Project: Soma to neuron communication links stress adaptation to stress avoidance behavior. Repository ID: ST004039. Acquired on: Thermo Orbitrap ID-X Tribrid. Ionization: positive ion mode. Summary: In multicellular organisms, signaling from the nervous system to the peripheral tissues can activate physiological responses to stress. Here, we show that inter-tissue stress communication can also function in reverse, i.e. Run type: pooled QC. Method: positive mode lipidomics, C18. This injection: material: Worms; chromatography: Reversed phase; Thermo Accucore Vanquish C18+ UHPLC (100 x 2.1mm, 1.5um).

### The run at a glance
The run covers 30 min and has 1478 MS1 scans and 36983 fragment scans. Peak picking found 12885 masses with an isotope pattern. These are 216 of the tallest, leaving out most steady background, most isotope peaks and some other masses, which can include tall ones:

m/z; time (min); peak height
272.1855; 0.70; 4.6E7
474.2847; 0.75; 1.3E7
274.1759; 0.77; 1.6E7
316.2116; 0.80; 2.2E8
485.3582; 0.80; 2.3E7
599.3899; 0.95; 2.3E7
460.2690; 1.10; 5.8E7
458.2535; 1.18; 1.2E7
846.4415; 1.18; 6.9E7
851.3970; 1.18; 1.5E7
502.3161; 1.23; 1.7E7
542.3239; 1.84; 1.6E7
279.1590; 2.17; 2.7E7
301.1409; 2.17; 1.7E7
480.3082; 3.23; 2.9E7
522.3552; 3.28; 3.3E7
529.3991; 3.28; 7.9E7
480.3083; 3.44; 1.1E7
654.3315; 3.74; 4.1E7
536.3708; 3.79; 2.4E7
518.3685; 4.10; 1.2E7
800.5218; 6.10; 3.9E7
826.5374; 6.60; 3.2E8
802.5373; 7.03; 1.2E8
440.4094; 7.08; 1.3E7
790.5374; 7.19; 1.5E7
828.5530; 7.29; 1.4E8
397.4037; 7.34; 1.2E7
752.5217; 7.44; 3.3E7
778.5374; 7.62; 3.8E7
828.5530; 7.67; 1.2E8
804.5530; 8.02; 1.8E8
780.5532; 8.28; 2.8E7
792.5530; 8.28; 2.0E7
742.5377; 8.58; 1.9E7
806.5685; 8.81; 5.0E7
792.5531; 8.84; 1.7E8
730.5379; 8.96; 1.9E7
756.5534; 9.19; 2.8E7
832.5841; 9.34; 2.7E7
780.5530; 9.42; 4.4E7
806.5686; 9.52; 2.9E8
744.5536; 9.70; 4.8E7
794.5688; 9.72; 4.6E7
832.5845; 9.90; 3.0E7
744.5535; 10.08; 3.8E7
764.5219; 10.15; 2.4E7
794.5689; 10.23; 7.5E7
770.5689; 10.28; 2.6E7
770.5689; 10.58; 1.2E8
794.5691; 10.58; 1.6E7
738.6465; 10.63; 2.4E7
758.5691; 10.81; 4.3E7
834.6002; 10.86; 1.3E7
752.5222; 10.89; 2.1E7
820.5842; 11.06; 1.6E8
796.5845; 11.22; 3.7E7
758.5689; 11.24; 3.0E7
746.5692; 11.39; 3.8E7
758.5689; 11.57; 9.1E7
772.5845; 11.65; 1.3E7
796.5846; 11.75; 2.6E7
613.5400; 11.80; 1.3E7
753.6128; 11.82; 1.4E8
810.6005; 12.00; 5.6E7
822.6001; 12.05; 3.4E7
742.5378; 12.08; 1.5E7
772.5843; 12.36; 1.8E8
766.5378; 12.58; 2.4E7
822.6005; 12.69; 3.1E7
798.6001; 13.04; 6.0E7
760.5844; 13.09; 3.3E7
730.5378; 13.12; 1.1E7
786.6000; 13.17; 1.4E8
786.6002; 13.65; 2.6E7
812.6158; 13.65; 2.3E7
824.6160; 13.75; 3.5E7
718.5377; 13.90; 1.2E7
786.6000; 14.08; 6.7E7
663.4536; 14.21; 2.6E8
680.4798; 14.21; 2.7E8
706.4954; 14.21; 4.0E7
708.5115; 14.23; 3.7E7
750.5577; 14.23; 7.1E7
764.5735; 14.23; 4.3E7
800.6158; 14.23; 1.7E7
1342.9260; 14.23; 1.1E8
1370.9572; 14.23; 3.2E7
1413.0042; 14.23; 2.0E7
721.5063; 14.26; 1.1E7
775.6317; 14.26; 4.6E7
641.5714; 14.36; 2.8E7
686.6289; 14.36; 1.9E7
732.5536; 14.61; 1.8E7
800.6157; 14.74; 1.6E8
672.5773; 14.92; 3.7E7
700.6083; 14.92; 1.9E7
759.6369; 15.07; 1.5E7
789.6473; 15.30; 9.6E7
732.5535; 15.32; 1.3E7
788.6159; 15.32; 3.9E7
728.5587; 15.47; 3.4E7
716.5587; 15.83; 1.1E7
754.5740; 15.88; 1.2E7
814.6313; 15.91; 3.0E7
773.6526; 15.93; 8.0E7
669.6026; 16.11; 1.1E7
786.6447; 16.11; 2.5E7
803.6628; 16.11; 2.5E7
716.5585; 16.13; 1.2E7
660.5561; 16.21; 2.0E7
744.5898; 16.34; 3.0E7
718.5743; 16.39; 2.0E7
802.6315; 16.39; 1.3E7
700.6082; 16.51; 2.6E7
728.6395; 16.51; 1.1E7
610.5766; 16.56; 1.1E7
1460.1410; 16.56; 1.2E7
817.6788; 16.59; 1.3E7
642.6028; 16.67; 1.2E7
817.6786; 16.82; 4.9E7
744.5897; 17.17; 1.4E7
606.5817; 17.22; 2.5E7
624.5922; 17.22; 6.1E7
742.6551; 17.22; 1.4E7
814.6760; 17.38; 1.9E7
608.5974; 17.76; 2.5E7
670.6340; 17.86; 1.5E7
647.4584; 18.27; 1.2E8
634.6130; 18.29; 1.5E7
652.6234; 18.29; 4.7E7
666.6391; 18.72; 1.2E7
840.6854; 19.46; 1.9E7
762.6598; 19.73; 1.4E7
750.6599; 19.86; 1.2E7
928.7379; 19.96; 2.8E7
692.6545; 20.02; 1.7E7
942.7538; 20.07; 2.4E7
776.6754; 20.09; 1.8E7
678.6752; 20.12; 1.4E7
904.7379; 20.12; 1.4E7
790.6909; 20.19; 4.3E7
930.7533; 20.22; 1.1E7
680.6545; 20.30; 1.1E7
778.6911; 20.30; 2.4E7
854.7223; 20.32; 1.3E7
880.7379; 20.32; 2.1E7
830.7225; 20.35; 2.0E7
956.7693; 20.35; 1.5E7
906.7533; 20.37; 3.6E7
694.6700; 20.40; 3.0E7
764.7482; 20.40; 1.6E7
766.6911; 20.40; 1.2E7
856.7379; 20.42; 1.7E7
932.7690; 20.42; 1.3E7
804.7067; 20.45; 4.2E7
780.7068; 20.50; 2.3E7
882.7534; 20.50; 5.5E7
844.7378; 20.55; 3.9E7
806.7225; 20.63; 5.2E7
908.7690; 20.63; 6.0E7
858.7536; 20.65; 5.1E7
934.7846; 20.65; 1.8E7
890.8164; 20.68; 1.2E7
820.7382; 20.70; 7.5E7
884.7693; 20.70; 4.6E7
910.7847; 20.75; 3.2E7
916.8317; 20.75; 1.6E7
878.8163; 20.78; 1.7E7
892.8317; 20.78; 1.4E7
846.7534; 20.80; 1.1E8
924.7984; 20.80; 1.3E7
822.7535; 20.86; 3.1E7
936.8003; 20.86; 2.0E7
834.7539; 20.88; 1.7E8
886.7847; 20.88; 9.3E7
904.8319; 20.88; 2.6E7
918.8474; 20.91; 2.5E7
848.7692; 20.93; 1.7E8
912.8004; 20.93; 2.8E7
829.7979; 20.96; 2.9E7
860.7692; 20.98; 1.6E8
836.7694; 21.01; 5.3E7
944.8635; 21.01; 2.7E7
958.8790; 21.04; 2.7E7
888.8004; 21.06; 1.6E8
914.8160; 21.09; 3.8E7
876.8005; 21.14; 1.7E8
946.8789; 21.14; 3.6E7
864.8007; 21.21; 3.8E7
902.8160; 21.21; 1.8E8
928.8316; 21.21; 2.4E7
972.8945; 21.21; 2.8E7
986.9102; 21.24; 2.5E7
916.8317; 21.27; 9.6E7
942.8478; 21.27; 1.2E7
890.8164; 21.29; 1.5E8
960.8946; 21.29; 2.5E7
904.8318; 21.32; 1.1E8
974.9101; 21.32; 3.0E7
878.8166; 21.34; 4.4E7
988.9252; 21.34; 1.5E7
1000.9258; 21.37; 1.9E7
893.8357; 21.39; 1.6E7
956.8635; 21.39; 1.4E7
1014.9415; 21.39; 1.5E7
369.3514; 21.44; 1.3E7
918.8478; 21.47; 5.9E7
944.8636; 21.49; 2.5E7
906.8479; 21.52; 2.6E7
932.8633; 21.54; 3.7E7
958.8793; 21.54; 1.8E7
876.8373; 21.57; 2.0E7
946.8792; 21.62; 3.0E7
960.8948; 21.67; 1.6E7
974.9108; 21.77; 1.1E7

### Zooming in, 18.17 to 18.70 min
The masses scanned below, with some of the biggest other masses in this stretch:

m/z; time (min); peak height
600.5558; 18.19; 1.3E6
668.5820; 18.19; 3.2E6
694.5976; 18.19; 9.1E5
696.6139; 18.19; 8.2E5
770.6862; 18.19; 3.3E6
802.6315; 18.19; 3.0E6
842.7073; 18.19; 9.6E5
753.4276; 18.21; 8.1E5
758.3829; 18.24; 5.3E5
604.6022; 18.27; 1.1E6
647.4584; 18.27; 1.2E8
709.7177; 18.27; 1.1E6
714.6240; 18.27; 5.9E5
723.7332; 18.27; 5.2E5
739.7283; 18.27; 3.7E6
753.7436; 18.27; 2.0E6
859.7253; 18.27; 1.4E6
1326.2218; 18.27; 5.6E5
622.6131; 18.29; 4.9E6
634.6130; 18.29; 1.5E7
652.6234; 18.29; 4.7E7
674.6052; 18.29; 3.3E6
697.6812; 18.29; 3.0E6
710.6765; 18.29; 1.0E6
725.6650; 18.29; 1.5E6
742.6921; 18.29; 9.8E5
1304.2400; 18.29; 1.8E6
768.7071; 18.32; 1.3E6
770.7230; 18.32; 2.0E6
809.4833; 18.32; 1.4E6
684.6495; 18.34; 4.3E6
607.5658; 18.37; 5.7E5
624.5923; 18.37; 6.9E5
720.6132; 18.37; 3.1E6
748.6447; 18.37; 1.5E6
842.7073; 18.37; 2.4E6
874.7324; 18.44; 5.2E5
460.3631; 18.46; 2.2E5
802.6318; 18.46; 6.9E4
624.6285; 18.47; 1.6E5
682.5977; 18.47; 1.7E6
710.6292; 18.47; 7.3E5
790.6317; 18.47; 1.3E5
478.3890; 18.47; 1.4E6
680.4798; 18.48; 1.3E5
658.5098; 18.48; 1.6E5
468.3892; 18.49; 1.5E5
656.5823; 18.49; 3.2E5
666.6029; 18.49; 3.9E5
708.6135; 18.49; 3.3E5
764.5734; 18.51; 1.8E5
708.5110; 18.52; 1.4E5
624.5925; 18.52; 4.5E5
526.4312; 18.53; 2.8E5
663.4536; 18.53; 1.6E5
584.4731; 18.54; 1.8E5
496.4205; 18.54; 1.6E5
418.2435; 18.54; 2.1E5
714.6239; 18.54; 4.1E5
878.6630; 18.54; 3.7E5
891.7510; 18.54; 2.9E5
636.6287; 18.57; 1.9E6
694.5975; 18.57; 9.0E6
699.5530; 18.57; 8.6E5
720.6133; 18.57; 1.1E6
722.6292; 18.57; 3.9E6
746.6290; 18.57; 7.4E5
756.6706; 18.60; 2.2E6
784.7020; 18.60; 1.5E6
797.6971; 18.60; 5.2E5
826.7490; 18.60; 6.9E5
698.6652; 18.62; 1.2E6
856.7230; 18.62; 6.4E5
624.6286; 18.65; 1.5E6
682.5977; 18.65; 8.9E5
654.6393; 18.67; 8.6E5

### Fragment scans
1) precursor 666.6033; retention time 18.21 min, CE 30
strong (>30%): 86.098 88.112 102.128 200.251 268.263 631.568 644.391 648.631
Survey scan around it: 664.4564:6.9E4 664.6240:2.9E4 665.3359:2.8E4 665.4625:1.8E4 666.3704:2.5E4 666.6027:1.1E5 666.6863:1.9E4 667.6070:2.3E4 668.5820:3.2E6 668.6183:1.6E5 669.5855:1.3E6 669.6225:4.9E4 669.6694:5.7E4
Ion formula probably C41H80NO5+.

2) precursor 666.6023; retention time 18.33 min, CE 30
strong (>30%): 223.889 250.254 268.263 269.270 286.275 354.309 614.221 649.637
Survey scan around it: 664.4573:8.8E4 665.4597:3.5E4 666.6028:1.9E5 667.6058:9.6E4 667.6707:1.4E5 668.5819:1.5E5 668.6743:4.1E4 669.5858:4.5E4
Ion formula probably C41H80NO5+. This scan alone may not settle the call.

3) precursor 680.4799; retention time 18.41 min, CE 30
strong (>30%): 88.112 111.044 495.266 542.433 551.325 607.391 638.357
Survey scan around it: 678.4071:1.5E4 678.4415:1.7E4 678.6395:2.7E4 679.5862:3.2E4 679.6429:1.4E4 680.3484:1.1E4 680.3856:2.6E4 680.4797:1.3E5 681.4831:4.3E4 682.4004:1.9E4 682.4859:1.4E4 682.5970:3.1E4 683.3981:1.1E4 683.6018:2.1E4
Ion formula C42H67NO4P+; adduct and structure open. Another ion of the same compound would help confirm this. Estimated probability 0.97.
Annotated peaks: 495.266 C30H40O4P+; 607.391 C38H56O4P+ (loss of C4H11N)

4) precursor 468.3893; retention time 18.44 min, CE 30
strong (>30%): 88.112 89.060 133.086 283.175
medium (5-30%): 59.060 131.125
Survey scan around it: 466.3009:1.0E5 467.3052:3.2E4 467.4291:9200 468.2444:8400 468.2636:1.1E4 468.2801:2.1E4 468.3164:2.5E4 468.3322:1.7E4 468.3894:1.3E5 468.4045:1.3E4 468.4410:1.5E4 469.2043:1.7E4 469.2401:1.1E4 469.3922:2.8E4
Ion formula C24H54NO7+; adduct and structure open. Estimated probability 0.98. Class: Organooxygen compounds.
Annotated peaks: 283.175 C12H27O7+

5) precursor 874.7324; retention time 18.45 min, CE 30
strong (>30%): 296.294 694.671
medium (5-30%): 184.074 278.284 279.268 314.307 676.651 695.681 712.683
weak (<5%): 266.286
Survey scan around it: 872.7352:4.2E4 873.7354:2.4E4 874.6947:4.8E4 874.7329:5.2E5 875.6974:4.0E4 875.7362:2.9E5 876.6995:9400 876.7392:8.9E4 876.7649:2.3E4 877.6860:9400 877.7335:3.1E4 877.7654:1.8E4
Ion C50H100NO10+, likely [M+H]+ of C50H99NO10; structure open. Estimated probability 0.98. Class: Sphingolipids.
Annotated peaks: 278.284 C19H36N+; 279.268 C19H35O+; 296.294 C19H38NO+; 676.651 C48H84O+•; 694.671 C44H88NO4+

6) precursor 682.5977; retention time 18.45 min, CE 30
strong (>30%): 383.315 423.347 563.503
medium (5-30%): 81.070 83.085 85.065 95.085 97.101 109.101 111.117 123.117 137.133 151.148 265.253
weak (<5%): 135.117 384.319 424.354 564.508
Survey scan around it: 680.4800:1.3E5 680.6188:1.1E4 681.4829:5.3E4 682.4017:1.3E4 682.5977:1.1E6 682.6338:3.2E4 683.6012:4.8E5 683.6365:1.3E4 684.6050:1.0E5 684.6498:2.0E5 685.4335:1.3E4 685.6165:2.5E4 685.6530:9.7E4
Ion C41H80NO6+, likely [M+NH4]+ of C41H76O6; structure open. Estimated probability 0.99. Class: Glycerolipids.
Annotated peaks: 81.070 C6H9+; 83.085 C6H11+; 85.065 C5H9O+; 95.085 C7H11+; 97.101 C7H13+; 109.101 C8H13+; 111.117 C8H15+; 123.117 C9H15+; 135.117 C10H15+; 137.133 C10H17+; 151.148 C11H19+; 265.253 C18H33O+; 383.315 C23H43O4+; 423.347 C26H47O4+; 563.503 C36H67O4+

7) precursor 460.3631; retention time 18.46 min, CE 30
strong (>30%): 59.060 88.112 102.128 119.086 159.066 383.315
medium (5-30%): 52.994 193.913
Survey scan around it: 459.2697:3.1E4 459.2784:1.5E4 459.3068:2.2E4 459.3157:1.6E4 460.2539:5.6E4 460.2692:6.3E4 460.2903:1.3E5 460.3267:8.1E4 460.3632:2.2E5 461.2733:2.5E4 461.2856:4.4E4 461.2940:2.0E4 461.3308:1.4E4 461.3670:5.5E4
Ion formula C25H50NO6+; adduct and structure open. Estimated probability 0.96.
Annotated peaks: 119.086 C9H11+; 159.066 C7H11O4+; 383.315 C23H43O4+ (loss of C2H7NO2)

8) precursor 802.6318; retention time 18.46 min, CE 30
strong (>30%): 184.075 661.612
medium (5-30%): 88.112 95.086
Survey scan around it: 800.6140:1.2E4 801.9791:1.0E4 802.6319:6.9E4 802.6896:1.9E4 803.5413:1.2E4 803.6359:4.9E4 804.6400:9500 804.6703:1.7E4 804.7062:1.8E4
Ion formula C45H89NO8P+; adduct and structure open. Estimated probability 0.99. Class: Glycerophospholipids.
Annotated peaks: 88.112 C5H14N+; 95.086 C7H11+; 661.612 C43H81O4+

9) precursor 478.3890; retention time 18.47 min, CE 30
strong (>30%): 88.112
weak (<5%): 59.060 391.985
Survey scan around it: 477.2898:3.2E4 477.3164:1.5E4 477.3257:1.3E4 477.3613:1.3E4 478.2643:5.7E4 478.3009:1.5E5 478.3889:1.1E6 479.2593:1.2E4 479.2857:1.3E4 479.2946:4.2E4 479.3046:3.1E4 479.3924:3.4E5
Ion formula C29H52NO4+; adduct and structure open. Estimated probability 0.92. Class: Steroids and steroid derivatives.
Annotated peaks: 88.112 C5H14N+

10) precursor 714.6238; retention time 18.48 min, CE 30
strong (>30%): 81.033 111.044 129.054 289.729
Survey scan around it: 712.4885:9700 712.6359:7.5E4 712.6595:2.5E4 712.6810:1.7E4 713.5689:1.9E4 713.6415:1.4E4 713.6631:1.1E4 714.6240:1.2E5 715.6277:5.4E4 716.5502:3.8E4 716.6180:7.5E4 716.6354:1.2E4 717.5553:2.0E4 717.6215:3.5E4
Ion formula probably C42H84NO7+. Estimated probability 0.62.
Annotated peaks: 81.033 C5H5O+; 111.044 C6H7O2+; 129.054 C6H9O3+
Possible structures for C42H80O7 [M+NH4]+ (probability): CCCCCCCCCCCCCCCCCC(=O)OCC1OCC(O)C(OC(=O)CCCCCCCCCCCCCCCCC)C1O, p=0.09; CCCCCCCCCCCCCCCCCC(=O)OC(CO)C1OCC(O)C1OC(=O)CCCCCCCCCCCCCCCCC, p=0.04; CCCCCCCCCCCCCCCCCC(=O)OC1COC(C(O)CO)C1OC(=O)CCCCCCCCCCCCCCCCC, p=0.04; not listed, p=0.83

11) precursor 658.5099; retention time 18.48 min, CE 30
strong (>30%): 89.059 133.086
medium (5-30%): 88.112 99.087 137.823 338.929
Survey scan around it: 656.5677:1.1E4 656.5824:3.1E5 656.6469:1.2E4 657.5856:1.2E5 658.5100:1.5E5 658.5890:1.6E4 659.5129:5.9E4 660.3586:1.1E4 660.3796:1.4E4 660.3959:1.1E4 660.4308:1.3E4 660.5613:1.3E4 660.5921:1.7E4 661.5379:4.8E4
Ion formula probably C33H72NO11+. Estimated probability 0.63. Class: Organooxygen compounds.
Annotated peaks: 89.059 C4H9O2+; 133.086 C6H13O3+
Possible structures for C33H68O11 [M+NH4]+ (probability): C13-Alcohol-10-ethoxylate, CCCCCCCCCCCCCOCCOCCOCCOCCOCCOCCOCCOCCOCCOCCO, p=0.16; not listed, p=0.84

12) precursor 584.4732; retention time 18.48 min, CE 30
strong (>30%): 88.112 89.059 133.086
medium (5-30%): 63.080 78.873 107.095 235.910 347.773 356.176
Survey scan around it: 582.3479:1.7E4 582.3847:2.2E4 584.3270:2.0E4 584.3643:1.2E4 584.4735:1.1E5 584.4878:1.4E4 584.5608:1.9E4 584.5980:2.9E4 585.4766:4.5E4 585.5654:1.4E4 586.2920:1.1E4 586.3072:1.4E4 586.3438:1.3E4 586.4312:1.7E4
Ion formula probably C30H66NO9+. Estimated probability 0.69.
Annotated peaks: 89.059 C4H9O2+; 133.086 C6H13O3+

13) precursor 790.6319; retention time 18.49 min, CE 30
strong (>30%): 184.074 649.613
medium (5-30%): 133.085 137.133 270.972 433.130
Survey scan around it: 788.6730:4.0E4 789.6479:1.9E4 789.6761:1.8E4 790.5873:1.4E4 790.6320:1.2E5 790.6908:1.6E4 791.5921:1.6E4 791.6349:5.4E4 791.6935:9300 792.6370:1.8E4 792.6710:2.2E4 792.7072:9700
Ion formula C44H89NO8P+; adduct and structure open. Estimated probability 0.99. Class: Glycerophospholipids.
Annotated peaks: 137.133 C10H17+; 184.074 C5H15NO4P+; 649.613 C42H81O4+

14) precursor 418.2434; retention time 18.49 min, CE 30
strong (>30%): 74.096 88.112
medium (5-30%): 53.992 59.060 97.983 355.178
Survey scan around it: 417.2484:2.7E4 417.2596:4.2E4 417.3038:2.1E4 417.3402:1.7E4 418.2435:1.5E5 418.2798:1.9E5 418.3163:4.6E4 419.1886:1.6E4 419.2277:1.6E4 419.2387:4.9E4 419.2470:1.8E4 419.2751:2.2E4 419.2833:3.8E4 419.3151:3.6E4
Fragments with one fitting formula: 88.112 C5H14N+, 74.096 C4H12N+, 59.060 C2H7N2+. The spectrum may be mixed.

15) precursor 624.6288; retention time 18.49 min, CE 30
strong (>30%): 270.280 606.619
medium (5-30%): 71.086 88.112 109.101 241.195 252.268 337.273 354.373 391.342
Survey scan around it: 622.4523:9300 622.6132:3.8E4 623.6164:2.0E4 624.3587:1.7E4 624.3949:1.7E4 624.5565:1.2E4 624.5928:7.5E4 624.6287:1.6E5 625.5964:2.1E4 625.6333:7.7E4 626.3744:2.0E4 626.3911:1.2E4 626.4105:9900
Ion C40H82NO3+, likely [M+H]+ of C40H81NO3; structure open. Estimated probability 0.89.
Annotated peaks: 71.086 C5H11+; 88.112 C5H14N+; 109.101 C8H13+; 252.268 C17H34N+; 354.373 C23H48NO+; 606.619 C40H80NO2+ (loss of H2O)

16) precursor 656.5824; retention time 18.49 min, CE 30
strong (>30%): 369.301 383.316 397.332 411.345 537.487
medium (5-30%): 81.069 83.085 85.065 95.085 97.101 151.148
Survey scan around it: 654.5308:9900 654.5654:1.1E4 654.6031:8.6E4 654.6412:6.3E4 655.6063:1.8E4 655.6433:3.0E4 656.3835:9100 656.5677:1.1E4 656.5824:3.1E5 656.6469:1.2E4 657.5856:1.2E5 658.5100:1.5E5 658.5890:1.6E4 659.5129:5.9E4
Ion formula probably C39H78NO6+.
Annotated peaks: 81.069 C6H9+; 83.085 C6H11+; 85.065 C5H9O+; 95.085 C7H11+; 97.101 C7H13+; 151.148 C11H19+; 383.316 C23H43O4+; 397.332 C24H45O4+; 411.345 C25H47O4+; 537.487 C34H65O4+

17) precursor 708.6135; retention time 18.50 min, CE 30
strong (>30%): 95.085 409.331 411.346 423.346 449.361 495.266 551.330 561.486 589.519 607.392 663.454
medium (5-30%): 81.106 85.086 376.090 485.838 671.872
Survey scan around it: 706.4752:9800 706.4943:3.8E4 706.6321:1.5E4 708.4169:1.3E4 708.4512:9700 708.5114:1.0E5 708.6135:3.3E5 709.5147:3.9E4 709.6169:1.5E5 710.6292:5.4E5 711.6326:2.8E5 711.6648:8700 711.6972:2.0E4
[M+NH4]+ of TG 40:2, C43H78O6 (rule-based lipid annotation).
Annotated peaks: 95.085 C7H11+; 409.331 C25H45O4+; 411.346 C25H47O4+; 423.346 C26H47O4+; 449.361 C28H49O4+; 561.486 C36H65O4+; 589.519 C38H69O4+

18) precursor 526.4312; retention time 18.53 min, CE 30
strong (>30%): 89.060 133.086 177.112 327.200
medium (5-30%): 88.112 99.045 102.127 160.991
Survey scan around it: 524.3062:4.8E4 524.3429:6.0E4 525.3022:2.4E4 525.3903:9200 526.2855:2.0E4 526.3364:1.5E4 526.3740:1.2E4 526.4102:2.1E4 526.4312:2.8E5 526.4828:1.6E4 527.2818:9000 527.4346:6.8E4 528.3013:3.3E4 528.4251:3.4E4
Ion C27H60NO8+, likely [M+NH4]+ of C27H56O8; structure open. Estimated probability 0.96. Class: Organooxygen compounds.
Annotated peaks: 99.045 C5H7O2+; 327.200 C14H31O8+
Possible structures for C27H56O8 [M+NH4]+ (probability): CCCCCCCCCCCCCOCCOCCOCCOCCOCCOCCOCCO, p=0.19; CCCCCCCCCCCC(C)OCCOCCOCCOCCOCCOCCOCCO (in silico), p=0.10; not listed, p=0.71

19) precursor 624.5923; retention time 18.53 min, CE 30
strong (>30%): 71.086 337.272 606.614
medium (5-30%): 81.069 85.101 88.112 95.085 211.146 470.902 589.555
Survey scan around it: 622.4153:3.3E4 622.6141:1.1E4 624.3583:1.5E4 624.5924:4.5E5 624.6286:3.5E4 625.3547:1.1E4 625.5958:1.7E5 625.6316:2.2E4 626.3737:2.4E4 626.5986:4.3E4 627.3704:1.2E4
Ion formula C39H78NO4+; adduct and structure open. Estimated probability 0.98. Class: Glycerolipids.
Annotated peaks: 71.086 C5H11+; 81.069 C6H9+; 85.101 C6H13+; 95.085 C7H11+; 337.272 C21H37O3+; 589.555 C39H73O3+ (loss of H2O + NH3)

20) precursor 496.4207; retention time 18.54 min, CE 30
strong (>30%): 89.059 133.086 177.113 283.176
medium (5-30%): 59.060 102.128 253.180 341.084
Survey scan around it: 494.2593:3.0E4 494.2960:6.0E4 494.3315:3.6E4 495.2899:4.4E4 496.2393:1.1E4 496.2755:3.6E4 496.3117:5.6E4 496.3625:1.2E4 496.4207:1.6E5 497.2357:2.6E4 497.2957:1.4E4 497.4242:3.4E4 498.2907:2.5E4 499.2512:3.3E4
Ion formula C26H58NO7+; adduct and structure open. Estimated probability 0.92.
Annotated peaks: 253.180 C15H25O3+; 283.176 C12H27O7+

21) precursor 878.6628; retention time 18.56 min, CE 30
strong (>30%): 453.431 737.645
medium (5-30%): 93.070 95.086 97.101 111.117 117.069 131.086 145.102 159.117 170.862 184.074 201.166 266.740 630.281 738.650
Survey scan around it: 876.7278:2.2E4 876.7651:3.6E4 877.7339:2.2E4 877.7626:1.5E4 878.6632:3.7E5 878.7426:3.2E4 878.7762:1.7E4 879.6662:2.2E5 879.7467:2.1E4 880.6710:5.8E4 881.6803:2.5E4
Ion formula C51H93NO8P+; adduct and structure open. Estimated probability 0.99.
Annotated peaks: 93.070 C7H9+; 95.086 C7H11+; 97.101 C7H13+; 111.117 C8H15+; 117.069 C9H9+; 131.086 C10H11+; 145.102 C11H13+; 159.117 C12H15+; 184.074 C5H15NO4P+; 453.431 C32H55N+•; 737.645 C49H85O4+

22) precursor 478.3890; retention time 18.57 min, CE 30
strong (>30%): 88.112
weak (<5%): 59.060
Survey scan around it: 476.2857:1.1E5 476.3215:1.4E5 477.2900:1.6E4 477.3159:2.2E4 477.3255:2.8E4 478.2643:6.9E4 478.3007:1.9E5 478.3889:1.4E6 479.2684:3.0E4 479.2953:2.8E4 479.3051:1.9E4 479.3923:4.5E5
Ion formula C29H52NO4+; adduct and structure open. Estimated probability 0.97.
Annotated peaks: 88.112 C5H14N+

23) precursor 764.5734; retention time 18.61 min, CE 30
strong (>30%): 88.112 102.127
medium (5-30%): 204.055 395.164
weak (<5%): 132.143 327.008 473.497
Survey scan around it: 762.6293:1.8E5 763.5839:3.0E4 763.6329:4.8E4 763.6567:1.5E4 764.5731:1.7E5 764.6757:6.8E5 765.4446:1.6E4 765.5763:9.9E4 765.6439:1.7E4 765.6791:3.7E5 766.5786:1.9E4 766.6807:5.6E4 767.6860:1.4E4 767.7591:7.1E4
Fragments with one fitting formula: 102.127 C6H16N+, 88.112 C5H14N+. The spectrum may be mixed.

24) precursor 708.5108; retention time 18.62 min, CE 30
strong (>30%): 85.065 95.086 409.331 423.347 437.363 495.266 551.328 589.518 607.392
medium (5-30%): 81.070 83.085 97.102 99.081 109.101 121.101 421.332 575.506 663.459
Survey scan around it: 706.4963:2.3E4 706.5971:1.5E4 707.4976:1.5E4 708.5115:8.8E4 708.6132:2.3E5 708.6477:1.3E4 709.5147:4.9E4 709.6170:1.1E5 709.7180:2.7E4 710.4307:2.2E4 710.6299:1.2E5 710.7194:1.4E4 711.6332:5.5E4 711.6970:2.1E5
Fragments with one fitting formula: 121.101 C9H13+, 109.101 C8H13+, 95.086 C7H11+, 85.065 C5H9O+, 83.085 C6H11+, 81.070 C6H9+. The spectrum may be mixed.

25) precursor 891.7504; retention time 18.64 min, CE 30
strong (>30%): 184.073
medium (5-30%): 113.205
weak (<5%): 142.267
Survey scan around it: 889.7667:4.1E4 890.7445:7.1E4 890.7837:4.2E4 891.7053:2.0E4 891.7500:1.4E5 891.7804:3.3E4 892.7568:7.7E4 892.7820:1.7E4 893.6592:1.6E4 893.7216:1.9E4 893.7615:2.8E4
Ion formula probably C50H104N2O8P+. This scan alone may not settle the call. Estimated probability 0.70.
Annotated peaks: 184.073 C5H15NO4P+

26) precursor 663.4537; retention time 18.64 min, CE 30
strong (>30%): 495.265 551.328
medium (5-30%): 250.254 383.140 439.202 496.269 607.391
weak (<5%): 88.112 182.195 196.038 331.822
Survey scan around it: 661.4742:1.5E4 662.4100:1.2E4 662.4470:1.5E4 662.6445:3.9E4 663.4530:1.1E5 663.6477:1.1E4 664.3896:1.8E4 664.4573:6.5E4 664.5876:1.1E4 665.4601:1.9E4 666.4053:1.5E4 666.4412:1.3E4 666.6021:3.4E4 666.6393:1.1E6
C42H63O4P, seen as [M+H]+. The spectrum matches Tris(2,4-di-tert-butylphenyl)phosphate, CC(C)(C)c1ccc(OP(=O)(Oc2ccc(C(C)(C)C)cc2C(C)(C)C)Oc2ccc(C(C)(C)C)cc2C(C)(C)C)c(C(C)(C)C)c1 (MSI level 2). A positional isomer or stereoisomer could give the same spectrum. (Organic acids and derivatives > Organic phosphoric acids and derivatives).
Annotated peaks: 383.140 C22H24O4P+; 439.202 C26H32O4P+; 495.265 C30H40O4P+; 551.328 C34H48O4P+; 607.391 C38H56O4P+ (loss of C4H8)

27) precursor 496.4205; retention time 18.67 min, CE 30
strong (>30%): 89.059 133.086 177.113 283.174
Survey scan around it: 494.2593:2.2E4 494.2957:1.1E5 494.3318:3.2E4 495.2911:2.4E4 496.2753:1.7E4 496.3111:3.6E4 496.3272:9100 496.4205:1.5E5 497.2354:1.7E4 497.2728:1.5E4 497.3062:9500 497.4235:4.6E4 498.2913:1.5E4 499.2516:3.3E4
Ion C26H58NO7+, likely [M+NH4]+ of C26H54O7; structure open. Estimated probability 0.92. Class: Organooxygen compounds.
Annotated peaks: 283.174 C12H27O7+

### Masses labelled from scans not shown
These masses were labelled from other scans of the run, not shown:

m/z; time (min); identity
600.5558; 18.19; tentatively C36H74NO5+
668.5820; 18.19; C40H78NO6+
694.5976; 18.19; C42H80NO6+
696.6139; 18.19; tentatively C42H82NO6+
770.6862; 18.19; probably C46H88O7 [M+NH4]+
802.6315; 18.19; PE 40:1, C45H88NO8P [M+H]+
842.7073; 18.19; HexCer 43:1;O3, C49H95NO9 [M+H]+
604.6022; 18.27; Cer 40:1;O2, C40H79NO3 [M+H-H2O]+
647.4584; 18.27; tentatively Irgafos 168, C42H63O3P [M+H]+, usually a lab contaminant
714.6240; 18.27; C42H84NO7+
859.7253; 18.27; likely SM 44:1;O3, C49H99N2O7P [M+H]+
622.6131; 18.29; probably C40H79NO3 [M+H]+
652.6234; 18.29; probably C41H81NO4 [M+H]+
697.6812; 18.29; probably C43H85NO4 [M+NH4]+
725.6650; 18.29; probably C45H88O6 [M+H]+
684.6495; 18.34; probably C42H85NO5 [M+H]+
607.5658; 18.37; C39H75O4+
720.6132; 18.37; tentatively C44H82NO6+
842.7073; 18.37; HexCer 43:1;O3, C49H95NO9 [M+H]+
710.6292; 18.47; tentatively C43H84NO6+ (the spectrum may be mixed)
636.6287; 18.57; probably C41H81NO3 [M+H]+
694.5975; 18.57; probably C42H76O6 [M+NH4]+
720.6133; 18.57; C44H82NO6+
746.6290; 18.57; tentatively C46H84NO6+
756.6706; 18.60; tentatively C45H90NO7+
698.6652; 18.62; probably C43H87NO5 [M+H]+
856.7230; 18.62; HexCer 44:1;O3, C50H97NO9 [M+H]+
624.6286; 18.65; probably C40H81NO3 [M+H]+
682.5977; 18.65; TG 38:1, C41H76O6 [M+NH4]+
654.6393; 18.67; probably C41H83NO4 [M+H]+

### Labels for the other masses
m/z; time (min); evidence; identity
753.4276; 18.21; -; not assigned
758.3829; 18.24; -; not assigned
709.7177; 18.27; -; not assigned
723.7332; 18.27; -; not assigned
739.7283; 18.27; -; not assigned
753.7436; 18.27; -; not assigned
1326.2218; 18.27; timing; probably [2M+Na]+ of the molecule that gives 652.6234 (C41H81NO4)
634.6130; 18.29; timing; probably [M+H-H2O]+ of the molecule that gives 652.6234 (C41H81NO4)
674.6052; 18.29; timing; probably [M+Na]+ of the molecule that gives 652.6234 (C41H81NO4)
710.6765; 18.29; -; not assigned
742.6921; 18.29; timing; probably [M+NH4]+ of the molecule that gives 725.6650 (C45H88O6)
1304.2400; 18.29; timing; probably [2M+H]+ of the molecule that gives 652.6234 (C41H81NO4)
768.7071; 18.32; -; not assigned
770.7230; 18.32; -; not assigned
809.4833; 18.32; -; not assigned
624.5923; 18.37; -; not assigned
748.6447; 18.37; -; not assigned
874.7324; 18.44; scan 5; probably C50H99NO10 [M+H]+
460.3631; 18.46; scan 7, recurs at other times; C25H50NO6+ (perhaps background, or a peak's tail)
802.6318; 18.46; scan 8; C45H89NO8P+
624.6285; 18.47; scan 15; probably C40H81NO3 [M+H]+
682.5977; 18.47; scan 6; probably C41H76O6 [M+NH4]+
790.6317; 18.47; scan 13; C44H89NO8P+
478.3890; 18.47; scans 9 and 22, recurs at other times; C29H52NO4+ (perhaps background, or a peak's tail)
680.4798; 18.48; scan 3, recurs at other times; probably C42H67NO4P+ (perhaps background, or a peak's tail)
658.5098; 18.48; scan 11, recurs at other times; tentatively C33H72NO11+ (perhaps background, or a peak's tail)
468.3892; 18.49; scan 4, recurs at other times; C24H54NO7+ (perhaps background, or a peak's tail)
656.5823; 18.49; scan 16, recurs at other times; tentatively C39H78NO6+ (perhaps background, or a peak's tail)
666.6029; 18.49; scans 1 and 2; tentatively C41H80NO5+
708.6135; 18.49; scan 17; TG 40:2, C43H78O6 [M+NH4]+
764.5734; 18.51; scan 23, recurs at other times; not assigned (perhaps background, or a peak's tail)
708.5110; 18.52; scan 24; not assigned
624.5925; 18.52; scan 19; C39H78NO4+
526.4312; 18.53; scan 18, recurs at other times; probably C27H56O8 [M+NH4]+ (perhaps background, or a peak's tail)
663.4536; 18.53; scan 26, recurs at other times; putatively Tris(2,4-di-tert-butylphenyl)phosphate, C42H63O4P [M+H]+, usually a lab contaminant (perhaps background, or a peak's tail)
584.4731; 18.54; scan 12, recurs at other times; tentatively C30H66NO9+ (perhaps background, or a peak's tail)
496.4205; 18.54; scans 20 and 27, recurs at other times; probably C26H54O7 [M+NH4]+ (perhaps background, or a peak's tail)
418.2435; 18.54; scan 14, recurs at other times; not assigned (perhaps background, or a peak's tail)
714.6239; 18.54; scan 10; tentatively C42H84NO7+
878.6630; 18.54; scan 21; C51H93NO8P+
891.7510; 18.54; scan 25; tentatively C50H104N2O8P+
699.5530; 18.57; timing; probably [M+Na]+ of the molecule that gives 694.5975 (C42H76O6)
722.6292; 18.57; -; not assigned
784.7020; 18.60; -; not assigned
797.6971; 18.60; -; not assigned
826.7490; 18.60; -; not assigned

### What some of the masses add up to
- At 18.29 min, 5 masses probably come from one molecule, C41H81NO4: 652.6234 [M+H]+, 674.6052 [M+Na]+, 634.6130 [M+H-H2O]+, 1304.2400 [2M+H]+ and 1326.2218 [2M+Na]+.
- At 18.29 min, 2 masses probably come from one molecule, C45H88O6: 725.6650 [M+H]+ and 742.6921 [M+NH4]+.
- At 18.57 min, 2 masses probably come from one molecule, C42H76O6: 694.5975 [M+NH4]+ and 699.5530 [M+Na]+.